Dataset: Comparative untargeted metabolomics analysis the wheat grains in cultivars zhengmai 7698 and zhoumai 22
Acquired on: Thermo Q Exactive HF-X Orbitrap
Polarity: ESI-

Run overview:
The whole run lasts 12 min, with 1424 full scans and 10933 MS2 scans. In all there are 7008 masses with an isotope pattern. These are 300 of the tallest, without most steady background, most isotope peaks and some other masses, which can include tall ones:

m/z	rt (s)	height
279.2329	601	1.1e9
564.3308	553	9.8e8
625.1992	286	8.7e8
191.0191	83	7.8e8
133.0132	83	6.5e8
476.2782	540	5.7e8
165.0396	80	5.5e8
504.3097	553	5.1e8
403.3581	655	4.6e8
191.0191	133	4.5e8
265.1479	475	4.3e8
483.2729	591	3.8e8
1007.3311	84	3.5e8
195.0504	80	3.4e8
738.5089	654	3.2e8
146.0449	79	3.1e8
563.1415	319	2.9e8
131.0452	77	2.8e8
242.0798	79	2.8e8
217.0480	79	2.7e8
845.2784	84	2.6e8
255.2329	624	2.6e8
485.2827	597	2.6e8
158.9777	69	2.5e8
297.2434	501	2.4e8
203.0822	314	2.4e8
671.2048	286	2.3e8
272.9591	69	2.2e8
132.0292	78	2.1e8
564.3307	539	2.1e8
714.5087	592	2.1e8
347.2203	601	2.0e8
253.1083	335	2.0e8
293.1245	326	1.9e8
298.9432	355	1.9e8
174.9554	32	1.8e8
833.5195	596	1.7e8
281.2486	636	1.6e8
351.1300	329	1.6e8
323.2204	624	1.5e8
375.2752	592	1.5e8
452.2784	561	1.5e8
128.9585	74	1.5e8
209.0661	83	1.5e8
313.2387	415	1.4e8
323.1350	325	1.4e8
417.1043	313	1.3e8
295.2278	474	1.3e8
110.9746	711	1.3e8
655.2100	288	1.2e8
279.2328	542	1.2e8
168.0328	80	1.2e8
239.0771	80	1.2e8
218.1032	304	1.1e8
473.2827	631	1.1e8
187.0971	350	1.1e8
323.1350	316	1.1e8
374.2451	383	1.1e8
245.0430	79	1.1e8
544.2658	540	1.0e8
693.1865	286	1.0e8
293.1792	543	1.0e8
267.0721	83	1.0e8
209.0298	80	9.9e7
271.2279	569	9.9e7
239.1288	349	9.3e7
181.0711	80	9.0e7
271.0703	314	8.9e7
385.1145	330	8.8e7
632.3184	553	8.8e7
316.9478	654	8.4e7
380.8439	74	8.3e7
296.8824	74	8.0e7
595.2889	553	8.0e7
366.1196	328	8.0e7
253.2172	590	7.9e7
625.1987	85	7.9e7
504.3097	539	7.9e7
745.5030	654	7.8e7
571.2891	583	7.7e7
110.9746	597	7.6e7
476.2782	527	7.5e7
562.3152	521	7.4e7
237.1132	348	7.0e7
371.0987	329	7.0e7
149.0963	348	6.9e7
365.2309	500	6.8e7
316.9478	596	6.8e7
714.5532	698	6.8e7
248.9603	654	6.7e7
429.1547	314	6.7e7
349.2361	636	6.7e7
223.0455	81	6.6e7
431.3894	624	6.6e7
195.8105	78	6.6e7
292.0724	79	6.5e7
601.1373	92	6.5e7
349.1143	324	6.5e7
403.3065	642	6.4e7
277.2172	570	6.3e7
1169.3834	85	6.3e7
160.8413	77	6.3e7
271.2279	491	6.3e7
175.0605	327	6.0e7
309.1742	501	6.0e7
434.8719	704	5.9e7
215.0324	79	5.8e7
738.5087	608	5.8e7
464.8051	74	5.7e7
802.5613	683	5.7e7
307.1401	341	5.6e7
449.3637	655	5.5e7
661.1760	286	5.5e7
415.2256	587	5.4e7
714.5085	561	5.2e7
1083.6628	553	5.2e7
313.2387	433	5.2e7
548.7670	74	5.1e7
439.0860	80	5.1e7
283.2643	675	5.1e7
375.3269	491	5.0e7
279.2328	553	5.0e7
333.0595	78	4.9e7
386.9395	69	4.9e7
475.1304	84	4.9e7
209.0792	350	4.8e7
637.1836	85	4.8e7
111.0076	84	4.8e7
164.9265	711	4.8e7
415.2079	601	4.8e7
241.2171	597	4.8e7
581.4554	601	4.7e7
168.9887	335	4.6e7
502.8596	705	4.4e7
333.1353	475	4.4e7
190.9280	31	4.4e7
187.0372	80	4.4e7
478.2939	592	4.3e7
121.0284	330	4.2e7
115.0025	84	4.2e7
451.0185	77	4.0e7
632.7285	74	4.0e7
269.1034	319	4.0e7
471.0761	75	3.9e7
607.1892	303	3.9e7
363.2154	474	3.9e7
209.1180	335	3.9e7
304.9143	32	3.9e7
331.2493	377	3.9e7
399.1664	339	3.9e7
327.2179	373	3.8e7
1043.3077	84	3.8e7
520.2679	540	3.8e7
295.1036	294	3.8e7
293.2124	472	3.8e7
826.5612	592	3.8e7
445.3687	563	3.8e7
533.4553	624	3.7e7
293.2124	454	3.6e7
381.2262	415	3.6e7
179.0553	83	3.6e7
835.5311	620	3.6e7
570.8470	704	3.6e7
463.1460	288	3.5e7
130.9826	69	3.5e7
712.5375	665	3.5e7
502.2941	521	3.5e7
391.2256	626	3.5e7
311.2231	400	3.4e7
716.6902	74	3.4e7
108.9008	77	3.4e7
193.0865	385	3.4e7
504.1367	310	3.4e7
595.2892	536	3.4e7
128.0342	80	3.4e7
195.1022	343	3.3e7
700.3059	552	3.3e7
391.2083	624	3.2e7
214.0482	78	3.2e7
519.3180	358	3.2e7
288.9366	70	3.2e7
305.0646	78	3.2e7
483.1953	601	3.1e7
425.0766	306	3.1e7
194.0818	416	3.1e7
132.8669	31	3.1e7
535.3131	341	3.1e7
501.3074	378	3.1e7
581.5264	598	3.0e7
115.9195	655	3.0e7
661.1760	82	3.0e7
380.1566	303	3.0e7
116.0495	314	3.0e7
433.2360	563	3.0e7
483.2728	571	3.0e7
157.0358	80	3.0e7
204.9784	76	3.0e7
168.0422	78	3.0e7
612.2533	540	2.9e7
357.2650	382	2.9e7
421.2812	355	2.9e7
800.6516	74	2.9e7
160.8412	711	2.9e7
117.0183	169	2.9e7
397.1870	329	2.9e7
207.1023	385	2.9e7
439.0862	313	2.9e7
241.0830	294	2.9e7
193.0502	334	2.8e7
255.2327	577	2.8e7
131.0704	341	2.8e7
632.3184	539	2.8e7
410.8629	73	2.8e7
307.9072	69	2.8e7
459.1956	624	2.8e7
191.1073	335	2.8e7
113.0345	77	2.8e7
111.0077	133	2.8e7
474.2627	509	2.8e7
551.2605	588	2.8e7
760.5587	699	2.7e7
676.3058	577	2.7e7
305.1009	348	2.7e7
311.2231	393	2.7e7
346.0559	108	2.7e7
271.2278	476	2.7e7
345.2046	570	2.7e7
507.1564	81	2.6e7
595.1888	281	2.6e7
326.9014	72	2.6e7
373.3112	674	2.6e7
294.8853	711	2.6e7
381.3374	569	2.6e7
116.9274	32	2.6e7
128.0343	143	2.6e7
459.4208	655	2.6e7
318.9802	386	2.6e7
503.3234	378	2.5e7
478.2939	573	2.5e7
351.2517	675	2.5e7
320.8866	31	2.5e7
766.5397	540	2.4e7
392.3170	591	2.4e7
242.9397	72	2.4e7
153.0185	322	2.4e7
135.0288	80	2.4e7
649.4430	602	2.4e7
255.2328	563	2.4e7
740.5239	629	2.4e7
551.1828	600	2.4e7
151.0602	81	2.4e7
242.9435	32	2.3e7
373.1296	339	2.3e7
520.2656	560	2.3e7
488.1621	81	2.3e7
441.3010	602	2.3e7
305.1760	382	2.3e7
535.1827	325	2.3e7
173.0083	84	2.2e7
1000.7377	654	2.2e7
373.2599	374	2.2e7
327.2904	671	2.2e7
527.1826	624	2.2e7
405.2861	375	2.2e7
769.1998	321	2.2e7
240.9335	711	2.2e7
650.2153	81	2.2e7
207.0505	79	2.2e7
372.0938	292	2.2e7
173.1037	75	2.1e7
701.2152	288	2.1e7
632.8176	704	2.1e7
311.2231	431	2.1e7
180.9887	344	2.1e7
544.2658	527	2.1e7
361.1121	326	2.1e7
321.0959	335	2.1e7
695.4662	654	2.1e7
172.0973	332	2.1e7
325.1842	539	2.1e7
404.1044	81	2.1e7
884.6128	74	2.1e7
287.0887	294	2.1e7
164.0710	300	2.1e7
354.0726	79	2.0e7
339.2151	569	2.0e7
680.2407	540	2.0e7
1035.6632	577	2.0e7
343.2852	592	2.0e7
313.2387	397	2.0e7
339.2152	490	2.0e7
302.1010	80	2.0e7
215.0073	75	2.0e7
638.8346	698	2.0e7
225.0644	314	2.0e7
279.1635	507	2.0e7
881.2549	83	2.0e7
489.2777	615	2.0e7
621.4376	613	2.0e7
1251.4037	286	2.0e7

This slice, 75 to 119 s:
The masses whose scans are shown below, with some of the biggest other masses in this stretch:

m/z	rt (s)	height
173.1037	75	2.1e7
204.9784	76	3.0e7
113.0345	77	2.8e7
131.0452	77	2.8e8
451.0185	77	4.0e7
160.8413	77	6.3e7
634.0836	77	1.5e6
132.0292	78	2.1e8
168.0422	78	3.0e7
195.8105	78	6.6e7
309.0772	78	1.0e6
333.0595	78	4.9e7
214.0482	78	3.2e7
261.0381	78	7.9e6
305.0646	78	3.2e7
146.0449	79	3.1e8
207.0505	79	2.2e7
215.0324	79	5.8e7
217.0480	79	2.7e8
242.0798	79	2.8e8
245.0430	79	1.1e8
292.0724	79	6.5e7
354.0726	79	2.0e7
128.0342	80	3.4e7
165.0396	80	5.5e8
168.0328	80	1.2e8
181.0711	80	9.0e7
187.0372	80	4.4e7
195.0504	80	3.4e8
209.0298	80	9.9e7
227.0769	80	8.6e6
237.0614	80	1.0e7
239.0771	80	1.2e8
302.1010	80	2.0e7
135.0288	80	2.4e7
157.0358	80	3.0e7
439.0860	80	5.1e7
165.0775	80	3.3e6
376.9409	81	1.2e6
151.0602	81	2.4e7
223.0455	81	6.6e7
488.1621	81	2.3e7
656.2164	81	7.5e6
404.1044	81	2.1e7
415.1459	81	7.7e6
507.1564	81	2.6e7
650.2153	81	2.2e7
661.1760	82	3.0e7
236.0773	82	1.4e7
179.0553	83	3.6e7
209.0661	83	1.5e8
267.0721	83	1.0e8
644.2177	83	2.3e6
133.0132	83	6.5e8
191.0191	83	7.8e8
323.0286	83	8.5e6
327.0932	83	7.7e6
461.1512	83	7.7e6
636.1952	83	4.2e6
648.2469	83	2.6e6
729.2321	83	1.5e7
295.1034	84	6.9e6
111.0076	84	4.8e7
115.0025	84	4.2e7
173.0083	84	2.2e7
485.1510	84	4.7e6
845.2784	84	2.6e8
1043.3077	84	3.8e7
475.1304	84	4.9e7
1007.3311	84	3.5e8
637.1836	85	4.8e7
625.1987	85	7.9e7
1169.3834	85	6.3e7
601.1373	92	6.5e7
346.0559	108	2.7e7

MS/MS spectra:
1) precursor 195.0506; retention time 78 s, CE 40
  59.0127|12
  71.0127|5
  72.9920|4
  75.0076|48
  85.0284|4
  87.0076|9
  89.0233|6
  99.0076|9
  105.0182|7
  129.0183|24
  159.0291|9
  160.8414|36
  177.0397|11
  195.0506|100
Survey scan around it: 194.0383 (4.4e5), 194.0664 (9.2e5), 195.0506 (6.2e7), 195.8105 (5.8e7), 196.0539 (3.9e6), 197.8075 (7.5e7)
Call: The ion is C6H11O7-. Confidence 1.00. Likely class: Organooxygen compounds.
Assigned peaks:
195.0506: C6H11O7- (precursor)
177.0397: C6H9O6- (loss of H2O)
159.0291: C6H7O5- (loss of 2 H2O)
129.0183: C5H5O4-
105.0182: C3H5O4- (loss of C3H6O3)
99.0076: C4H3O3-
89.0233: C3H5O3-
87.0076: C3H3O3-
85.0284: C4H5O2-
75.0076: C2H3O3-
72.9920: C2HO3-
71.0127: C3H3O2-
59.0127: C2H3O2-

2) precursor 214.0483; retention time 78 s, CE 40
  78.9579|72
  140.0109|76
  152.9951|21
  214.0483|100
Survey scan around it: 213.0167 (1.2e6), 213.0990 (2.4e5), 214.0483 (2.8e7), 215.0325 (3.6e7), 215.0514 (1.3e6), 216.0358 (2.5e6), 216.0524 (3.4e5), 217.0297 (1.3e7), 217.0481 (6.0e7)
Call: The ion is C5H13NO6P-. Confidence 1.00. Likely class: Glycerophospholipids.
Assigned peaks:
214.0483: C5H13NO6P- (precursor)
152.9951: C3H6O5P- (loss of C2H7NO)
140.0109: C2H7NO4P- (loss of C3H6O2)
78.9579: O3P-

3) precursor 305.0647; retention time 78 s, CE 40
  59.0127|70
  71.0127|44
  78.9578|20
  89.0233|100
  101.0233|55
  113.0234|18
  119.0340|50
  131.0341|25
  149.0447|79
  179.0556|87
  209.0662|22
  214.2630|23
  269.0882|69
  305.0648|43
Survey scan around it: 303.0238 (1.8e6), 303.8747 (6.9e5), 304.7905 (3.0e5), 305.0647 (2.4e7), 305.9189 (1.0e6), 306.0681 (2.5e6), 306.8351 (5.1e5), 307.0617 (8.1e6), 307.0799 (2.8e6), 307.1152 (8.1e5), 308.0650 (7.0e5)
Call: C9H18ClO9-; most likely C9H18O9 as [M+Cl]-. No structure assigned. Confidence 0.77.
Assigned peaks:
305.0648: C9H18ClO9- (precursor)
209.0662: C7H13O7- (loss of C2H5ClO2)
179.0556: C6H11O6-
149.0447: C5H9O5-
131.0341: C5H7O4-
119.0340: C4H7O4-
113.0234: C5H5O3-
101.0233: C4H5O3-
89.0233: C3H5O3-
78.9578: CClO2-
71.0127: C3H3O2-
59.0127: C2H3O2-

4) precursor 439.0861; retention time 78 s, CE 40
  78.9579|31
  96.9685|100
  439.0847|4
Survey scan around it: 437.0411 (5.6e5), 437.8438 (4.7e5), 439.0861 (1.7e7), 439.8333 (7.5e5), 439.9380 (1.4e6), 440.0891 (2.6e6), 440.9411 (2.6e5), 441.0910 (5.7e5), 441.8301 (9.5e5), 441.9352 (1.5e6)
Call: Ion formula probably C12H24O15P-. Confidence 0.67.
Assigned peaks:
439.0847: C12H24O15P- (precursor)
96.9685: H2O4P-
78.9579: O3P-

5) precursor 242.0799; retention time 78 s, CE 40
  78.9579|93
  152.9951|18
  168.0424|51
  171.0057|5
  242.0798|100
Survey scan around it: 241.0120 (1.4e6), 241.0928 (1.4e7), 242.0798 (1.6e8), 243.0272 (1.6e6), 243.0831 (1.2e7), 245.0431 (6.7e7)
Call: The ion is C7H17NO6P-. Confidence 1.00.
Assigned peaks:
242.0798: C7H17NO6P- (precursor)
171.0057: C3H8O6P- (loss of C4H9N)
168.0424: C4H11NO4P- (loss of C3H6O2)
152.9951: C3H6O5P- (loss of C4H11NO)
78.9579: O3P-

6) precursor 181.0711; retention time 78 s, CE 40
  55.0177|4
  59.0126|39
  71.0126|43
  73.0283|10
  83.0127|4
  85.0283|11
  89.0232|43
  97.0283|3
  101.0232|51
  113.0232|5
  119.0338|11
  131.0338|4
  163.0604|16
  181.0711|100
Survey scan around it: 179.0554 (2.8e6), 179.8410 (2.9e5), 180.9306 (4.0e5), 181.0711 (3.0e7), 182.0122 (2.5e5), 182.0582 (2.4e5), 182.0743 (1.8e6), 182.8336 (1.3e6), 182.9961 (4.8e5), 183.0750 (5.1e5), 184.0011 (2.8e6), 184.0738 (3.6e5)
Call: [M-H]- of C6H14O6. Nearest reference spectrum Mannitol, OCC(O)C(O)C(O)C(O)CO; the fit is partial, so an isomer is as likely. (Organic oxygen compounds > Organooxygen compounds).
Assigned peaks:
181.0711: C6H13O6- (precursor)
163.0604: C6H11O5- (loss of H2O)
131.0338: C5H7O4-
119.0338: C4H7O4- (loss of C2H6O2)
113.0232: C5H5O3-
101.0232: C4H5O3-
97.0283: C5H5O2-
89.0232: C3H5O3- (loss of C3H8O3)
85.0283: C4H5O2-
83.0127: C4H3O2-
73.0283: C3H5O2-
71.0126: C3H3O2-
59.0126: C2H3O2-
55.0177: C3H3O-

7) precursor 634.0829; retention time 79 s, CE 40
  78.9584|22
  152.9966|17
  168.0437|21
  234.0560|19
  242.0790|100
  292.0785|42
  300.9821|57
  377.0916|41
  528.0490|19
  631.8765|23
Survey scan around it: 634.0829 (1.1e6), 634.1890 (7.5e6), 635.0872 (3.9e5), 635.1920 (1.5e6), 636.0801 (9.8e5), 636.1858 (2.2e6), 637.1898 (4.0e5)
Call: No confident formula. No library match. The spectrum may be mixed.

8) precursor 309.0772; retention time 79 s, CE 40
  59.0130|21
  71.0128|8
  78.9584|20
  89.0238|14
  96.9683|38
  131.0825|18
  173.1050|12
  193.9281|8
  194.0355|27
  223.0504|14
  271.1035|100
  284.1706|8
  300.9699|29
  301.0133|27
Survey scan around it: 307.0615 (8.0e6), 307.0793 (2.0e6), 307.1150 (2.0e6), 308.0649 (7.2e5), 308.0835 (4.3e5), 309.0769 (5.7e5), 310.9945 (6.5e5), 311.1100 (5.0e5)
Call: No confident formula. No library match.

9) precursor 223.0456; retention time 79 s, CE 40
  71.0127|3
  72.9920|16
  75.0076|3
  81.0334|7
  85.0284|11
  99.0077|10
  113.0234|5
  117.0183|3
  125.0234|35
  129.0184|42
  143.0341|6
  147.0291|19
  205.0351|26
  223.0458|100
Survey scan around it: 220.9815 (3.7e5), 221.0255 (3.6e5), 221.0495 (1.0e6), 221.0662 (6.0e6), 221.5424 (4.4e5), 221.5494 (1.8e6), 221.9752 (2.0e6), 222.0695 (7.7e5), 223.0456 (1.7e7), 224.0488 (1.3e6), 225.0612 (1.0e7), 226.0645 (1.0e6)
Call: The ion is C7H11O8-. Confidence 1.00. Likely class: Hydroxy acids and derivatives.
Assigned peaks:
223.0458: C7H11O8- (precursor)
205.0351: C7H9O7- (loss of H2O)
147.0291: C5H7O5- (loss of C2H4O3)
143.0341: C6H7O4- (loss of CH4O4)
129.0184: C5H5O4- (loss of C2H6O4)
125.0234: C6H5O3-
117.0183: C4H5O4-
113.0234: C5H5O3-
99.0077: C4H3O3-
85.0284: C4H5O2-
81.0334: C5H5O-
75.0076: C2H3O3-
72.9920: C2HO3-
71.0127: C3H3O2-

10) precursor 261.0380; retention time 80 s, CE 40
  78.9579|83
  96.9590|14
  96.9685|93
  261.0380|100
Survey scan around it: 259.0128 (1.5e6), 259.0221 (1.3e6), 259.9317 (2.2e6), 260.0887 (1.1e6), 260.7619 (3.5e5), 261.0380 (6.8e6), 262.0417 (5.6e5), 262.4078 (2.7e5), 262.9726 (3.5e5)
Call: The ion is C6H14O9P-. Confidence 0.99.
Assigned peaks:
261.0380: C6H14O9P- (precursor)
96.9685: H2O4P-
78.9579: O3P-

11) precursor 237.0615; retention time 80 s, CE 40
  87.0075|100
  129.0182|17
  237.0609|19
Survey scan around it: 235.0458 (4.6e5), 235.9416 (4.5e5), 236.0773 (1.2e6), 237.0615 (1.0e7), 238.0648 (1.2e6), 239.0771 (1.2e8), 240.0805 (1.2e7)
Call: The ion is C8H13O8-. Confidence 1.00.
Assigned peaks:
237.0609: C8H13O8- (precursor)
129.0182: C5H5O4-
87.0075: C3H3O3-

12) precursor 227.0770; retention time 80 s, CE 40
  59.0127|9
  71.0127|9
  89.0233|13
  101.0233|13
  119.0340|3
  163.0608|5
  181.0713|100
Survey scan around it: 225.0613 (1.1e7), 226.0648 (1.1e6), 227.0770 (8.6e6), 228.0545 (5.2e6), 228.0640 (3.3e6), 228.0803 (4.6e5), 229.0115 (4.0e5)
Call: Elutes with scan 6, and the two masses fit one molecule, C6H14O6, as [M-H]- there and [M+HCOO]- here. The ion is then C7H15O8-.
Assigned peaks:
181.0713: C6H13O6- (loss of CH2O2)
163.0608: C6H11O5- (loss of CH2O2 + H2O)
101.0233: C4H5O3-
89.0233: C3H5O3-
71.0127: C3H3O2-
59.0127: C2H3O2-

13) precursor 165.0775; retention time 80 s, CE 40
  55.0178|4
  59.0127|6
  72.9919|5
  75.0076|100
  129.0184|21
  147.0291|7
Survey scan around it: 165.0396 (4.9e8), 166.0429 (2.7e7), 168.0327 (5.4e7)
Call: Formula candidates: C6H13O5-, score 0.48. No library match. The spectrum may be mixed.

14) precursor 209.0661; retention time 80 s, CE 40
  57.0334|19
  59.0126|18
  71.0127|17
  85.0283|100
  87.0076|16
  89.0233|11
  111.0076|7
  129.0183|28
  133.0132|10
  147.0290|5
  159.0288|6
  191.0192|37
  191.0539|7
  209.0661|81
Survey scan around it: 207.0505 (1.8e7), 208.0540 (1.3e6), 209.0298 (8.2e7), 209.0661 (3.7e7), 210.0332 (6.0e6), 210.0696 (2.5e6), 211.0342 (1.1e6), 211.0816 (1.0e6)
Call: C7H13O7-; most likely C7H14O7 as [M-H]-. No structure assigned. Confidence 0.96.
Structure candidates for C7H14O7 [M-H]-, most likely first:
12% 2,4,5,6-tetrahydroxy-3-methoxyhexanoic acid, COC(C(O)C(=O)O)C(O)C(O)CO (in silico)
3% COC(CO)C(O)C(O)C(O)C(=O)O (in silico)
85% not listed
Assigned peaks:
209.0661: C7H13O7- (precursor)
159.0288: C6H7O5-
147.0290: C5H7O5- (loss of C2H6O2)
133.0132: C4H5O5- (loss of C3H8O2)
129.0183: C5H5O4-
111.0076: C5H3O3-
89.0233: C3H5O3-
87.0076: C3H3O3-
85.0283: C4H5O2-
71.0127: C3H3O2-
59.0126: C2H3O2-
57.0334: C3H5O-

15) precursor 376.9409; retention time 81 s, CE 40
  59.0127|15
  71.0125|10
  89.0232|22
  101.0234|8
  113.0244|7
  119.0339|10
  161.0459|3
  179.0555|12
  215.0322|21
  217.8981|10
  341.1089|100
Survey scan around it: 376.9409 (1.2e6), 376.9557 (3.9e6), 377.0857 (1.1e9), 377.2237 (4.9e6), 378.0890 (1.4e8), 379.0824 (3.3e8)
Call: No confident formula. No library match. The spectrum may be mixed.

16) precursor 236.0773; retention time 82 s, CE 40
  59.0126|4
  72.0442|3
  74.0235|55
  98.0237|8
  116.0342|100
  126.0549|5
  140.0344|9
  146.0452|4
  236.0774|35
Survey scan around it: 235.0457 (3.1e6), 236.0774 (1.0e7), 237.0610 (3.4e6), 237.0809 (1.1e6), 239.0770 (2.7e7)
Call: The ion is C8H14NO7-. Confidence 0.99. Likely class: Carboxylic acids and derivatives.
Assigned peaks:
236.0774: C8H14NO7- (precursor)
146.0452: C5H8NO4- (loss of C3H6O3)
140.0344: C6H6NO3-
126.0549: C6H8NO2-
116.0342: C4H6NO3-
98.0237: C4H4NO2-
74.0235: C2H4NO2-
59.0126: C2H3O2-

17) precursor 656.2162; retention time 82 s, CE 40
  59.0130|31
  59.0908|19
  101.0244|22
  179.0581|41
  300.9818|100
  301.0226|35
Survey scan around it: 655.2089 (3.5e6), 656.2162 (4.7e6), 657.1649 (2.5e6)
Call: No confident formula. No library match.

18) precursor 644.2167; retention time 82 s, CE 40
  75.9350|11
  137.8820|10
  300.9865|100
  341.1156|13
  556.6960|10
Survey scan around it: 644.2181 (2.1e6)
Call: Formula candidates: C32H38NO11S-, score 0.31. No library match.

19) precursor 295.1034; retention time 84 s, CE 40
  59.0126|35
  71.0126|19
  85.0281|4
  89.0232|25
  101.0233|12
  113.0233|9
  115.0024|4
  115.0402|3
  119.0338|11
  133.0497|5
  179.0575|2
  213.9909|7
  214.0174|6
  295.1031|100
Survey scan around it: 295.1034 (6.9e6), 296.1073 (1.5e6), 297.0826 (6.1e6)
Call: C11H19O9-; most likely C11H20O9 as [M-H]-. No structure assigned. Confidence 0.98.
Assigned peaks:
295.1031: C11H19O9- (precursor)
133.0497: C5H9O4-
119.0338: C4H7O4-
115.0402: C5H7O3-
115.0024: C4H3O4-
113.0233: C5H5O3-
101.0233: C4H5O3-
89.0232: C3H5O3-
85.0281: C4H5O2-
71.0126: C3H3O2-
59.0126: C2H3O2-

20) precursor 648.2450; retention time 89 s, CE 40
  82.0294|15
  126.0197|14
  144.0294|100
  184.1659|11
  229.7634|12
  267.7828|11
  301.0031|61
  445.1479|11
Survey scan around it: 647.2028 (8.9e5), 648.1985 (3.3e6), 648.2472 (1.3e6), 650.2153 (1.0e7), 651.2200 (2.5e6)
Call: No confident formula. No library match. The spectrum may be mixed.

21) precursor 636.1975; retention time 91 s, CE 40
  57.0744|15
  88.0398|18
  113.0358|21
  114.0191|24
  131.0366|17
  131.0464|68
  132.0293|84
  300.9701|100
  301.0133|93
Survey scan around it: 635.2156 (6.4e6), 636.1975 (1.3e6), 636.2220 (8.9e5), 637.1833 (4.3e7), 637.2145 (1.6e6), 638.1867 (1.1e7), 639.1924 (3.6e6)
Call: No confident formula. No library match.

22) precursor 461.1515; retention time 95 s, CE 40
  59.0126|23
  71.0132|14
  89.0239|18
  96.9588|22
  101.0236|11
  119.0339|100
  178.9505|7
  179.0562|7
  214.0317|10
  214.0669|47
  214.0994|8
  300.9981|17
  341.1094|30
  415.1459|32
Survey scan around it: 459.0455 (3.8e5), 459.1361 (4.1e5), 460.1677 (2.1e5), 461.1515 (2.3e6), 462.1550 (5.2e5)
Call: Ion formula probably C16H29O15-. Confidence 0.74.
Assigned peaks:
119.0339: C4H7O4-
101.0236: C4H5O3-
89.0239: C3H5O3-
71.0132: C3H3O2-
59.0126: C2H3O2-

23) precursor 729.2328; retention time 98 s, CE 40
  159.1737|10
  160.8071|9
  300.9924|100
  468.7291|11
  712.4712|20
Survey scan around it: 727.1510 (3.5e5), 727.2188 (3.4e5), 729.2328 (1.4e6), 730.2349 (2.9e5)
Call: Formula candidates: C26H41N4O20-, score 0.16. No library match.

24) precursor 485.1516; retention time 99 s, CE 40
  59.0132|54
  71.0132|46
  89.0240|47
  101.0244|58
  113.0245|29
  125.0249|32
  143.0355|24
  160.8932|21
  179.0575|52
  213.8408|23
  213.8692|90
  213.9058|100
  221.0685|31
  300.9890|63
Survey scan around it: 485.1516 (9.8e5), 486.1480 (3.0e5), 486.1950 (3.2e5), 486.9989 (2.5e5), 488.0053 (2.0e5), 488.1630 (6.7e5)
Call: C18H29O15-; most likely C18H30O15 as [M-H]-. No structure assigned.

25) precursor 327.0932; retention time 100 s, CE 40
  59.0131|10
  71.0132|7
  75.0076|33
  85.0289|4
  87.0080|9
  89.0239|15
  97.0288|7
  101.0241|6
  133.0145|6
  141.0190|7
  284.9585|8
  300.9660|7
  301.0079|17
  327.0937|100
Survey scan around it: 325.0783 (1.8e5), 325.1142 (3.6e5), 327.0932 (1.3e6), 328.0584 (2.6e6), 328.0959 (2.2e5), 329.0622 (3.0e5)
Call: No confident formula. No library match.

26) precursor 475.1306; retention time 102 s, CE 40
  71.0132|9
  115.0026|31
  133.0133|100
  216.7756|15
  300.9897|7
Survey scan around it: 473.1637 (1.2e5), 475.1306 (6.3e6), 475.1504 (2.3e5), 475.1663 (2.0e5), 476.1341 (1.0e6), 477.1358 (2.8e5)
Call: Ion formula probably C16H27O16-. Confidence 0.51.
Assigned peaks:
133.0133: C4H5O5-
115.0026: C4H3O4-
71.0132: C3H3O2-

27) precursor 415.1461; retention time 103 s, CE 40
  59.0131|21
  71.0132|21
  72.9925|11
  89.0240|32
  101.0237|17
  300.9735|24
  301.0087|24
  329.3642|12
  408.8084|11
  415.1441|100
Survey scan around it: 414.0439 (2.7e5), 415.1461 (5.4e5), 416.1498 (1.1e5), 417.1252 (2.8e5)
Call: Ion formula probably C15H27O13-. Confidence 0.67.
Structure candidates for C15H28O13 [M-H]-, most likely first:
16% OCC(O)COC1OC(COC2OC(CO)C(O)C(O)C2O)C(O)C(O)C1O
9% OCC(CO)OC1OC(CO)C(OC2(CO)OC(CO)C(O)C2O)C(O)C1O
6% OCCC(O)OCC1OC(OC2(CO)OC(CO)C(O)C2O)C(O)C(O)C1O
6% OCC(O)COC1OC(CO)C(OC2(CO)OC(CO)C(O)C2O)C(O)C1O
5% OCC(O)COCC1OC(OC2(CO)OC(CO)C(O)C2O)C(O)C(O)C1O
58% not listed
Assigned peaks:
415.1441: C15H27O13- (precursor)
101.0237: C4H5O3-
89.0240: C3H5O3-
72.9925: C2HO3-
71.0132: C3H3O2-
59.0131: C2H3O2-

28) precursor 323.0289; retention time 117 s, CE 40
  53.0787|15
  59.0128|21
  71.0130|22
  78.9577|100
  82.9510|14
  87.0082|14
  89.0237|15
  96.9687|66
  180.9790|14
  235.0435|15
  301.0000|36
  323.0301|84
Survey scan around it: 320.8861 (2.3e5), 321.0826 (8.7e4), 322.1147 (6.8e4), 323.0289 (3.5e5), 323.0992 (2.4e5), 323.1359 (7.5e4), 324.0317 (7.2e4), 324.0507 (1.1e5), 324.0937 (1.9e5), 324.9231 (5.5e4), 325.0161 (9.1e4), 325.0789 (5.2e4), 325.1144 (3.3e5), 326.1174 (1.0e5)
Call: No confident formula. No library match.

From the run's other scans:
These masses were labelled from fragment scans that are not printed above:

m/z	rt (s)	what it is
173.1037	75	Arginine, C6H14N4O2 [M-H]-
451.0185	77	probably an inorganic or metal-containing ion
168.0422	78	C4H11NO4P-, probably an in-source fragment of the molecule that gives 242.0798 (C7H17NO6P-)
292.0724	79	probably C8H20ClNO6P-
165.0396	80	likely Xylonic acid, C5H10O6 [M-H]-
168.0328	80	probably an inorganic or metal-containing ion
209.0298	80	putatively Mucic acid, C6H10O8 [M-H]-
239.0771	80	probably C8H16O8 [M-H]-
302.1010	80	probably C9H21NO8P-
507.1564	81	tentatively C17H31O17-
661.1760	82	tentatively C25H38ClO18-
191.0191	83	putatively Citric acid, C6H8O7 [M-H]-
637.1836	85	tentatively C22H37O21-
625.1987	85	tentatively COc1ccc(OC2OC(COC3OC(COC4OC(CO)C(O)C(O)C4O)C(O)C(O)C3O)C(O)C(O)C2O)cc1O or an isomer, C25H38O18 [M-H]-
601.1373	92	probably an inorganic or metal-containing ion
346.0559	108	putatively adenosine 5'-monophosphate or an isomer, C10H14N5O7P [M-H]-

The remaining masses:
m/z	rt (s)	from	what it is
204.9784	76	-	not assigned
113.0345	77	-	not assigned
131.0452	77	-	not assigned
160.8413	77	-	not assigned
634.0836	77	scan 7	not assigned
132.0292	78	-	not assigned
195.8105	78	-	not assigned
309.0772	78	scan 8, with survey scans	probably an isotope peak of 306.0765
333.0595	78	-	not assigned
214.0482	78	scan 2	C5H13NO6P-
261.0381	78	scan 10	C6H14O9P-
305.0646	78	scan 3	probably C9H18O9 [M+Cl]-
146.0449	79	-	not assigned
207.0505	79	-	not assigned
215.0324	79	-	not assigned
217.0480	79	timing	probably [M+Cl]- of the molecule that gives 181.0711 (tentatively Mannitol or an isomer)
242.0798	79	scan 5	C7H17NO6P-
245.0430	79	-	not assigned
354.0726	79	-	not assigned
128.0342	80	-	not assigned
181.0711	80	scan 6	tentatively Mannitol or an isomer, C6H14O6 [M-H]-
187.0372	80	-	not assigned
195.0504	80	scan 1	C6H11O7-
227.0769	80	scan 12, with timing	probably [M+HCOO]- of the molecule that gives 181.0711 (tentatively Mannitol or an isomer)
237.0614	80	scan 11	C8H13O8-
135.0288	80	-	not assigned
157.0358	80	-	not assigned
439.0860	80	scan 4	tentatively C12H24O15P-
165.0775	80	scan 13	not assigned
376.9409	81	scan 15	not assigned
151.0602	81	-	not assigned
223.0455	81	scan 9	C7H11O8-
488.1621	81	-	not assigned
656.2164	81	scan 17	not assigned
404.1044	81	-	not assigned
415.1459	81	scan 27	tentatively C15H27O13-
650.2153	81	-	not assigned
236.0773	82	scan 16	C8H14NO7-
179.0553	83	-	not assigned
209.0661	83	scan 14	probably C7H14O7 [M-H]-
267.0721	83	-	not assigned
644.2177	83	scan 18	not assigned
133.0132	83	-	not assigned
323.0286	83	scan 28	not assigned
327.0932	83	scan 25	not assigned
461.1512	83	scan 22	tentatively C16H29O15-
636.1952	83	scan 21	not assigned
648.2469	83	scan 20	not assigned
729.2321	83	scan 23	not assigned
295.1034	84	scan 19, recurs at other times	probably C11H20O9 [M-H]- (perhaps background, or a peak's tail)
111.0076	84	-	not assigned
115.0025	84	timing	probably an in-source fragment of the molecule that gives 475.1304 (tentatively C16H27O16-)
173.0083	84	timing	probably [M-H-H2O]- of the molecule that gives 191.0191 (putatively Citric acid)
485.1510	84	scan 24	probably C18H30O15 [M-H]-
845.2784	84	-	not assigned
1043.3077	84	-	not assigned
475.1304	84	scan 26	tentatively C16H27O16-
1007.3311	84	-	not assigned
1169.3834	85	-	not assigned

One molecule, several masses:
- At 80 s, 3 masses probably come from one molecule, tentatively Mannitol or an isomer (C6H14O6): 181.0711 [M-H]-, 227.0769 [M+HCOO]- and 217.0480 [M+Cl]-.
- At 83 s, 2 masses probably come from one molecule, putatively Citric acid (C6H8O7): 191.0191 [M-H]- and 173.0083 [M-H-H2O]-.